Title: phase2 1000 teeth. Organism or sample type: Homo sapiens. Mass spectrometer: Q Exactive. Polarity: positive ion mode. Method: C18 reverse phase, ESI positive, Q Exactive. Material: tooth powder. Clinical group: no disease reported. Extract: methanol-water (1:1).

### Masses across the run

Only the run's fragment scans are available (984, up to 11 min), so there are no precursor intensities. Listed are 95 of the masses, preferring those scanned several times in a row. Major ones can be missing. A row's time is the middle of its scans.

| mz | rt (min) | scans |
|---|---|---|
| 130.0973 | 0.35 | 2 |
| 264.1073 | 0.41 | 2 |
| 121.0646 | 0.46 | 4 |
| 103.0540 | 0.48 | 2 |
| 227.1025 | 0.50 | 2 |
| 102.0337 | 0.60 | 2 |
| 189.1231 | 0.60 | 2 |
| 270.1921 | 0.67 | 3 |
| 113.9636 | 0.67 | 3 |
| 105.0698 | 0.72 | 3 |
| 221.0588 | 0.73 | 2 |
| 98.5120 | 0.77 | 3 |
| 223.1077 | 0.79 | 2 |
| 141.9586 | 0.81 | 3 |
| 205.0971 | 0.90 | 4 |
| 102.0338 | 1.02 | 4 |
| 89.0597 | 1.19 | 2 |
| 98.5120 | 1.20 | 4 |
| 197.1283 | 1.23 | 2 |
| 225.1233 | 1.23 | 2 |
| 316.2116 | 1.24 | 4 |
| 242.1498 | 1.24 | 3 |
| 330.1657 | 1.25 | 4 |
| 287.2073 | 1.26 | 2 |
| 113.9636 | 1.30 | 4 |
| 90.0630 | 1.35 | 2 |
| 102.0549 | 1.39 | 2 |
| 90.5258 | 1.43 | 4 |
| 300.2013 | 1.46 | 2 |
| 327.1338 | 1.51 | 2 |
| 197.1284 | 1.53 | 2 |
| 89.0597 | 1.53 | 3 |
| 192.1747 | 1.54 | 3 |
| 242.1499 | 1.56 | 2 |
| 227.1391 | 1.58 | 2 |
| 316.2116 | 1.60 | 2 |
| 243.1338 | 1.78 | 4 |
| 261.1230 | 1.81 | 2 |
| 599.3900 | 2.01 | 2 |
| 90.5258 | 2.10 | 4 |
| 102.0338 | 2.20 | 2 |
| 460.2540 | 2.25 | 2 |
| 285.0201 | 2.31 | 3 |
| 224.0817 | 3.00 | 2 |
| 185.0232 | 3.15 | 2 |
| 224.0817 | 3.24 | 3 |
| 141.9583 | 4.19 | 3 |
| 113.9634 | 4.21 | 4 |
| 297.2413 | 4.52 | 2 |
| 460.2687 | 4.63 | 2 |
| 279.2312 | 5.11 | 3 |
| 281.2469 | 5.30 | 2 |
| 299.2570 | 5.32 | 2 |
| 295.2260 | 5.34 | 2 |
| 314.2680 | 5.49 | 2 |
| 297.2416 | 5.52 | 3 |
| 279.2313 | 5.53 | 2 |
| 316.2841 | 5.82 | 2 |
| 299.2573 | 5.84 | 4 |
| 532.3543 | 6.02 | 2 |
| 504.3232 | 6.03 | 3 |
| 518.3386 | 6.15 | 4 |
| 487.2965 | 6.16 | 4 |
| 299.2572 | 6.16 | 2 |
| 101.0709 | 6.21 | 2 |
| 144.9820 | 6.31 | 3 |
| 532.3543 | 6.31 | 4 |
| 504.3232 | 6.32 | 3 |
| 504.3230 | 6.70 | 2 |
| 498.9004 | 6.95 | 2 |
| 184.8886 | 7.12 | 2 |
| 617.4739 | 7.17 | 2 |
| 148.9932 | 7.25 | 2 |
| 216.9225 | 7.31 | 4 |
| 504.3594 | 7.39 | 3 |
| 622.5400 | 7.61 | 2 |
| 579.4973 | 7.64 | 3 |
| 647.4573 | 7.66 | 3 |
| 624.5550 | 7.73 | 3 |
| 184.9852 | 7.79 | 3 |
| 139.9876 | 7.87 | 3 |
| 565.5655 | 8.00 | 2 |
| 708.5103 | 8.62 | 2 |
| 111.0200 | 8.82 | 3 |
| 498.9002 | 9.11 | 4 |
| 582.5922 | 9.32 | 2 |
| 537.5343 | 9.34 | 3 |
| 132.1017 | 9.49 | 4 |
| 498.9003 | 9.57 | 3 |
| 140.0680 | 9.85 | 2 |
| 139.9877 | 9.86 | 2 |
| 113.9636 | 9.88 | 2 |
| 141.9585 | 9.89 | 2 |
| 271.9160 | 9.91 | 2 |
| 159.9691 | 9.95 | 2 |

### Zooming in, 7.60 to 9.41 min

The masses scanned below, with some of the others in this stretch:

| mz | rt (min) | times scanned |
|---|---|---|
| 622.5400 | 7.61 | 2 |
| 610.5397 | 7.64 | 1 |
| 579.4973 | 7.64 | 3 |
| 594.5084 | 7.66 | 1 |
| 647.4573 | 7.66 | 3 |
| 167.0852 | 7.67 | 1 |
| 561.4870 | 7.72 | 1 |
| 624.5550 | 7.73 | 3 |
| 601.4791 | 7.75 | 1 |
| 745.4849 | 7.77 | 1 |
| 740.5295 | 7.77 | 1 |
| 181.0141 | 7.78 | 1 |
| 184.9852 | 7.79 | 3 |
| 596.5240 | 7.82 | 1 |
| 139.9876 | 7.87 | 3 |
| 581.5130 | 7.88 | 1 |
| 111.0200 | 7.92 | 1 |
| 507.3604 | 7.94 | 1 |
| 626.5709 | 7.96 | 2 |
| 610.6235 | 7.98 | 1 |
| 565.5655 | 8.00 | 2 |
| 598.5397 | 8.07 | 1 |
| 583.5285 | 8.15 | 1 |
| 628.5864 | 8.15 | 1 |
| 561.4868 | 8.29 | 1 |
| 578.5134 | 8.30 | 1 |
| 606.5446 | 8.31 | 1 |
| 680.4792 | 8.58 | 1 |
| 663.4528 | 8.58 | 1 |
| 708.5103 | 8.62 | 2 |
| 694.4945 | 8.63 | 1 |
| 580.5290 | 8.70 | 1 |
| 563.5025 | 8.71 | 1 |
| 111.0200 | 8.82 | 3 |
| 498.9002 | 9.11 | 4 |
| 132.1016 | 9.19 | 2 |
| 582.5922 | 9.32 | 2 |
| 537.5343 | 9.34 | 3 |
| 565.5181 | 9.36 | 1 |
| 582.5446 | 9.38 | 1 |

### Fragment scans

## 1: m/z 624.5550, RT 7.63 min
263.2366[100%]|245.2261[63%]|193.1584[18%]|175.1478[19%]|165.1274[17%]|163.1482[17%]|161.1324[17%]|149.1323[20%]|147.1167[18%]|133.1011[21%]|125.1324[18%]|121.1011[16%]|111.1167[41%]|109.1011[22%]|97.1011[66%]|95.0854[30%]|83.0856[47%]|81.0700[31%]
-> Peaks explained: 263.2366 C18H31O+, 245.2261 C18H29+, 111.1167 C8H15+, 97.1011 C7H13+, 83.0856 C6H11+, 81.0700 C6H9+. Likely formula C38H70O5 ([M+NH4]+, ion C38H74NO5+). Estimated probability 0.77.
Structure candidates for C38H70O5 [M+NH4]+, most likely first: CCCCCCC(O)CC=CCCCCCCCC(=O)OC(CC=CCCCCCCCC(=O)OCC)CCCCCC (in silico), p=0.06 | 12-(14-hydroxyicos-11-enoyloxy)octadec-9-enoic acid, CCCCCCC(O)CC=CCCCCCCCCCC(=O)OC(CC=CCCCCCCCC(=O)O)CCCCCC, p=0.06 | none of these, p=0.88

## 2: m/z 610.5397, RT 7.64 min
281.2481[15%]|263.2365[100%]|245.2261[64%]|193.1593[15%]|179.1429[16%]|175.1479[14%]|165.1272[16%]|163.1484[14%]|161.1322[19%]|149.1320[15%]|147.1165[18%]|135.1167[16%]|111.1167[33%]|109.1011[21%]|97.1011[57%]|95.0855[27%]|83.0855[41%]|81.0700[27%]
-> Best formula C37H68O5 as [M+NH4]+; not identified further.

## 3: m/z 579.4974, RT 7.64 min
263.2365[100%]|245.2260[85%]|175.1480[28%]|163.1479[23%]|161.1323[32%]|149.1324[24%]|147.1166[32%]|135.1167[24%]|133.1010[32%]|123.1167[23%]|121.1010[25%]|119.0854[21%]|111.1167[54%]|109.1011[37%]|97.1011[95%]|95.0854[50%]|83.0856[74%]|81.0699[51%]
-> Fragments: 263.2365 C18H31O+, 245.2260 C18H29+, 97.1011 C7H13+, 83.0856 C6H11+. Tentative composition C36H67O5+. Estimated probability 0.52.

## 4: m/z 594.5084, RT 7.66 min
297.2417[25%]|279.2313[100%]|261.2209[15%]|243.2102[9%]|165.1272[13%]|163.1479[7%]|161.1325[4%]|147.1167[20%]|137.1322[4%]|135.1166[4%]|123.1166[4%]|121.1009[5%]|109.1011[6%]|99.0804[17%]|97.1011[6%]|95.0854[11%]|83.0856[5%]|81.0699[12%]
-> Peaks explained: 297.2417 C18H33O3+, 279.2313 C18H31O2+, 261.2209 C18H29O+, 165.1272 C11H17O+, 147.1167 C11H15+, 99.0804 C6H11O+. Likely formula C36H64O5 ([M+NH4]+, ion C36H68NO5+). Estimated probability 0.97.

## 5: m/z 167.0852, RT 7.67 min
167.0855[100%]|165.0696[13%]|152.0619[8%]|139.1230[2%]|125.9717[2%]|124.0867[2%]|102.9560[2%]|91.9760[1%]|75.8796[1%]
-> The ion is C13H11+.

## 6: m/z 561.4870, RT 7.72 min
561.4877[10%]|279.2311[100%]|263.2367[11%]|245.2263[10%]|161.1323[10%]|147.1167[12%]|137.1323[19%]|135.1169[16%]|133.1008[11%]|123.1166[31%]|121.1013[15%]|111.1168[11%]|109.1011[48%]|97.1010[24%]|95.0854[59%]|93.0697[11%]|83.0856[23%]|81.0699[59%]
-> The ion is C36H65O4+. Estimated probability 1.00.

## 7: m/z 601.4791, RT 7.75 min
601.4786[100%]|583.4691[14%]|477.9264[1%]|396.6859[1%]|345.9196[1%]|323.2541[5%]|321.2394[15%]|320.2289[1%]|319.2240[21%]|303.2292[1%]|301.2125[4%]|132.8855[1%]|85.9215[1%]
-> Likely formula C36H66O5 ([M+Na]+, ion C36H66NaO5+). Estimated probability 0.91.

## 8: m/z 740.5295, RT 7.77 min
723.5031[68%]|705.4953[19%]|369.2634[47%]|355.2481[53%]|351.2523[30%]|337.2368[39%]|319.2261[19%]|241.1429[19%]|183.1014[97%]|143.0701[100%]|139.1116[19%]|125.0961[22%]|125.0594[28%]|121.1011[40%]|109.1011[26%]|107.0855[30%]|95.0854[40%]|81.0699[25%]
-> Fragment formulas: 723.5031 C41H71O10+, 183.1014 C10H15O3+, 143.0701 C7H11O3+. Likely formula C41H70O10 ([M+NH4]+, ion C41H74NO10+). Estimated probability 0.99.

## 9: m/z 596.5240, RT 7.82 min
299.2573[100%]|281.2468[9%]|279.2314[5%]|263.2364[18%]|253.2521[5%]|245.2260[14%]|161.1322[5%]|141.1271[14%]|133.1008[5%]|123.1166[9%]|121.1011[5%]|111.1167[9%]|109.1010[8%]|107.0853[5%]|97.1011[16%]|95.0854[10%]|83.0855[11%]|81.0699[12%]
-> Elutes with scan 7, and together they fit one molecule, C36H66O5, as [M+Na]+ there and [M+NH4]+ here. So this ion is probably C36H70NO5+.

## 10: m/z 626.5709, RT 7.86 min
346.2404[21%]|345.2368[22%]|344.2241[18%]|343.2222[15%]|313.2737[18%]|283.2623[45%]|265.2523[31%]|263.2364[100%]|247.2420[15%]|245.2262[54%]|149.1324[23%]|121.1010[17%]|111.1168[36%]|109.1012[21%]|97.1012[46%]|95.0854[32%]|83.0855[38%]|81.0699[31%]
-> Likely formula C38H72O5 ([M+NH4]+, ion C38H76NO5+). Estimated probability 0.88.

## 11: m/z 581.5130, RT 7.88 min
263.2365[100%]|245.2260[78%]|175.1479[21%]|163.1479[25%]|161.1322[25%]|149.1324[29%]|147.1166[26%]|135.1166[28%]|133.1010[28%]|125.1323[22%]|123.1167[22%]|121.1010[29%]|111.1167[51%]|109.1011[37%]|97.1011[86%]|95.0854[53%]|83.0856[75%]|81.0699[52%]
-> Tentative composition C36H69O5+. Estimated probability 0.72.

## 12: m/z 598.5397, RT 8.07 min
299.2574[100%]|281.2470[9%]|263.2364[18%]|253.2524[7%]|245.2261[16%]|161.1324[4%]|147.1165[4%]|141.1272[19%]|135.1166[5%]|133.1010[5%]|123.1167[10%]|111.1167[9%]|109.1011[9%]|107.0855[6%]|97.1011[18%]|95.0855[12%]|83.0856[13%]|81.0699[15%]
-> Peaks explained: 299.2574 C18H35O3+, 141.1272 C9H17O+. Likely formula C36H68O5 ([M+NH4]+, ion C36H72NO5+). Estimated probability 0.89.

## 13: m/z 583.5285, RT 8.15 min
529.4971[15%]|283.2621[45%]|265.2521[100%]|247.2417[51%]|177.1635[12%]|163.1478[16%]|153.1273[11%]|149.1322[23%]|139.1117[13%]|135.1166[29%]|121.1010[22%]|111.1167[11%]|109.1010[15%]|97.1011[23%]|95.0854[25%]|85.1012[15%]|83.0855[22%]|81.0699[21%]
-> Likely formula C36H70O5 ([M+H]+, ion C36H71O5+). Estimated probability 0.93.
Structure candidates for C36H70O5 [M+H]+, most likely first: 12-(12-hydroxyoctadecanoyloxy)octadecanoic acid, CCCCCCC(O)CCCCCCCCCCC(=O)OC(CCCCCC)CCCCCCCCCCC(=O)O, p=0.17 | 12-(7-hydroxyoctadecanoyloxy)octadecanoic acid, CCCCCCCCCCCC(O)CCCCCC(=O)OC(CCCCCC)CCCCCCCCCCC(=O)O, p=0.05 | 8-hydroxyoctadecanoyl 8-hydroxyoctadecanoate, CCCCCCCCCCC(O)CCCCCCC(=O)OC(=O)CCCCCCC(O)CCCCCCCCCC, p=0.03 | none of these, p=0.75

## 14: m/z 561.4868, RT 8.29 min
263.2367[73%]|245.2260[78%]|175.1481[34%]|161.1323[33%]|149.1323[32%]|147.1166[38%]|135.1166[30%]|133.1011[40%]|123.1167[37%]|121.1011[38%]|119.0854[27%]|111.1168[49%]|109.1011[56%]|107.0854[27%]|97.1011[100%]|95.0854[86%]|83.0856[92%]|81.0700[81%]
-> Assigned product ions: 97.1011 C7H13+, 83.0856 C6H11+. The ion is C36H65O4+. Estimated probability 1.00.

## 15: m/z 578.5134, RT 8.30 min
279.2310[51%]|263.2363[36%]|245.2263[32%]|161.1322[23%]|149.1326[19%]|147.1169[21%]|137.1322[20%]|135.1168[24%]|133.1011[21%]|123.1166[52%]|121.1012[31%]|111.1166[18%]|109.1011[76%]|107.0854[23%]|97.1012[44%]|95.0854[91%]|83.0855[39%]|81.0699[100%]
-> Tentative composition C36H68NO4+. Estimated probability 0.59.
Structure candidates for C36H64O4 [M+NH4]+, most likely first: 12-[(9Z,12Z)-octadeca-9,12-dienoyl]oxyoctadec-9-enoic acid, CCCCCC=CCC=CCCCCCCCC(=O)OC(CC=CCCCCCCCC(=O)O)CCCCCC, p=0.11 | CCCCCC=CCC=CCCCCCCCC(=O)OC(=O)CCCCCCCC=CCC(O)CCCCCC, p=0.06 | FAHFA 36:3, CCCCCC=CCC=CCCCCCCCC(=O)OC(C=CCCCCCCCC)CCCCCCC(=O)O, p=0.03 | none of these, p=0.80

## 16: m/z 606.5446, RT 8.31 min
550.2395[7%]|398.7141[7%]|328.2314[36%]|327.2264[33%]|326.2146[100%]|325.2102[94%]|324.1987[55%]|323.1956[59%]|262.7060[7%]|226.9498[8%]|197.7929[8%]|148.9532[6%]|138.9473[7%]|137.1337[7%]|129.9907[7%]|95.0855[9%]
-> Tentative composition C38H72NO4+. A better scan would help confirm this.

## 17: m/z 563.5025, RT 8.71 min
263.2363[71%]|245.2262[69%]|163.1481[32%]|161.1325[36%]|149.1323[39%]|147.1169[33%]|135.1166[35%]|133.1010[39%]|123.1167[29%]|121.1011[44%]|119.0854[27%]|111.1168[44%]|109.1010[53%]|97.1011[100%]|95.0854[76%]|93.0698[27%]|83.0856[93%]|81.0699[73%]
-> The ion is C36H67O4+. Estimated probability 0.99. Class: Glycerolipids.

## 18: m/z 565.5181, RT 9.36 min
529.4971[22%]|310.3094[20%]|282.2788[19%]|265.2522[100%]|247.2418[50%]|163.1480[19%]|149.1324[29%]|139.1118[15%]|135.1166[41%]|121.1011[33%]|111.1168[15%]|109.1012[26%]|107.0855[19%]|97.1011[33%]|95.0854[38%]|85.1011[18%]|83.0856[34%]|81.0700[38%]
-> The ion is C36H69O4+. Estimated probability 1.00. Class: Fatty Acyls.

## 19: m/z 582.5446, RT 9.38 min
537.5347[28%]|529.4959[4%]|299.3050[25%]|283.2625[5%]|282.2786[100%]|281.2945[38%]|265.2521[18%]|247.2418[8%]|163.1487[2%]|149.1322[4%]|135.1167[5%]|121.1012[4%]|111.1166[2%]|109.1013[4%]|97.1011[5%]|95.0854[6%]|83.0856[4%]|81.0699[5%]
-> The ion is C36H72NO4+. Estimated probability 0.92.

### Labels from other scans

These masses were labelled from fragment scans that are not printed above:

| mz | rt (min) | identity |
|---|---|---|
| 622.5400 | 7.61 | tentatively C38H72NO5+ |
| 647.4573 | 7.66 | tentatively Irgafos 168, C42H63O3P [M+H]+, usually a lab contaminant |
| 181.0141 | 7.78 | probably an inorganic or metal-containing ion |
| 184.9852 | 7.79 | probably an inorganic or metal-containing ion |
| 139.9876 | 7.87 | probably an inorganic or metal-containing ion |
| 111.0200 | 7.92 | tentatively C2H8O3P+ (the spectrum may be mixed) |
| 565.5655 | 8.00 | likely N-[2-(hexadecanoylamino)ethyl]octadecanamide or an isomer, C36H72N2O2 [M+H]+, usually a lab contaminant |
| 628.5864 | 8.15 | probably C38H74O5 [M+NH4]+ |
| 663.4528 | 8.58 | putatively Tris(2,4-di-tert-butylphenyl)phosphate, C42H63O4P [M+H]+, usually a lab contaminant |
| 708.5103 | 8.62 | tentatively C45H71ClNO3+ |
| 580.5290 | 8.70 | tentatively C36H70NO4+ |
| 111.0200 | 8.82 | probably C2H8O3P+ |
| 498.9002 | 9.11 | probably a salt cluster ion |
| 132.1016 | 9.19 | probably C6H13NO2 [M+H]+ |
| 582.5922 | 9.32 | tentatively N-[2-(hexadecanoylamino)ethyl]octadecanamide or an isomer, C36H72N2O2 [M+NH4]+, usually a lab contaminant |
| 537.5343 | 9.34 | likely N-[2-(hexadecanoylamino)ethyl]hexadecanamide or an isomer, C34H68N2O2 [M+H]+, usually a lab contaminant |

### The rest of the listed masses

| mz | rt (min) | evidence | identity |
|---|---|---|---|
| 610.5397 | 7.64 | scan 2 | probably C37H68O5 [M+NH4]+ |
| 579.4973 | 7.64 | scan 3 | tentatively C36H67O5+ |
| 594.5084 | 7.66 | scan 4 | probably C36H64O5 [M+NH4]+ |
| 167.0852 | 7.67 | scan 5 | probably C13H11+ |
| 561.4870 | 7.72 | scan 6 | C36H65O4+ |
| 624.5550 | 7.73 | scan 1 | probably C38H70O5 [M+NH4]+ |
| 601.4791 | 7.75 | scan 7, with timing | probably [M+Na]+ of the molecule that gives 596.5240 (C36H66O5) |
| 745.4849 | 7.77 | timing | probably [M+Na]+ of the molecule that gives 740.5295 (C41H70O10) |
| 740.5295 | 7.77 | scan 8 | probably C41H70O10 [M+NH4]+ |
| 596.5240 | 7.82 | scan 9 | probably C36H66O5 [M+NH4]+ |
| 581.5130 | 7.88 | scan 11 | tentatively C36H69O5+ |
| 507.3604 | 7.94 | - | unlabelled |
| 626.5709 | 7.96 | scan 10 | probably C38H72O5 [M+NH4]+ |
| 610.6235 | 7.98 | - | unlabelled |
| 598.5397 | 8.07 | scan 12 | probably C36H68O5 [M+NH4]+ |
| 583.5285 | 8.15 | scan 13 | probably C36H70O5 [M+H]+ |
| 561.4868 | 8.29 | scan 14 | C36H65O4+ |
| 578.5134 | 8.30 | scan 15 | tentatively C36H68NO4+ |
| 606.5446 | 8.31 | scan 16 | tentatively C38H72NO4+ |
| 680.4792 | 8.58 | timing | probably [M+NH4]+ of the molecule that gives 663.4528 (putatively Tris(2,4-di-tert-butylphenyl)phosphate), usually a lab contaminant |
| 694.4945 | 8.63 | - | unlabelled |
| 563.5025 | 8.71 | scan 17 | C36H67O4+ |
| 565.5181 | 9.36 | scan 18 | C36H69O4+ |
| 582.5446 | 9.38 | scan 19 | C36H72NO4+ |

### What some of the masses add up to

- At 7.77 min, 2 masses probably come from one molecule, C41H70O10: 740.5295 [M+NH4]+ and 745.4849 [M+Na]+.
- At 7.82 min, 2 masses probably come from one molecule, C36H66O5: 596.5240 [M+NH4]+ and 601.4791 [M+Na]+.
- At 8.58 min, 2 masses probably come from one molecule, putatively Tris(2,4-di-tert-butylphenyl)phosphate (C42H63O4P), usually a lab contaminant: 663.4528 [M+H]+ and 680.4792 [M+NH4]+.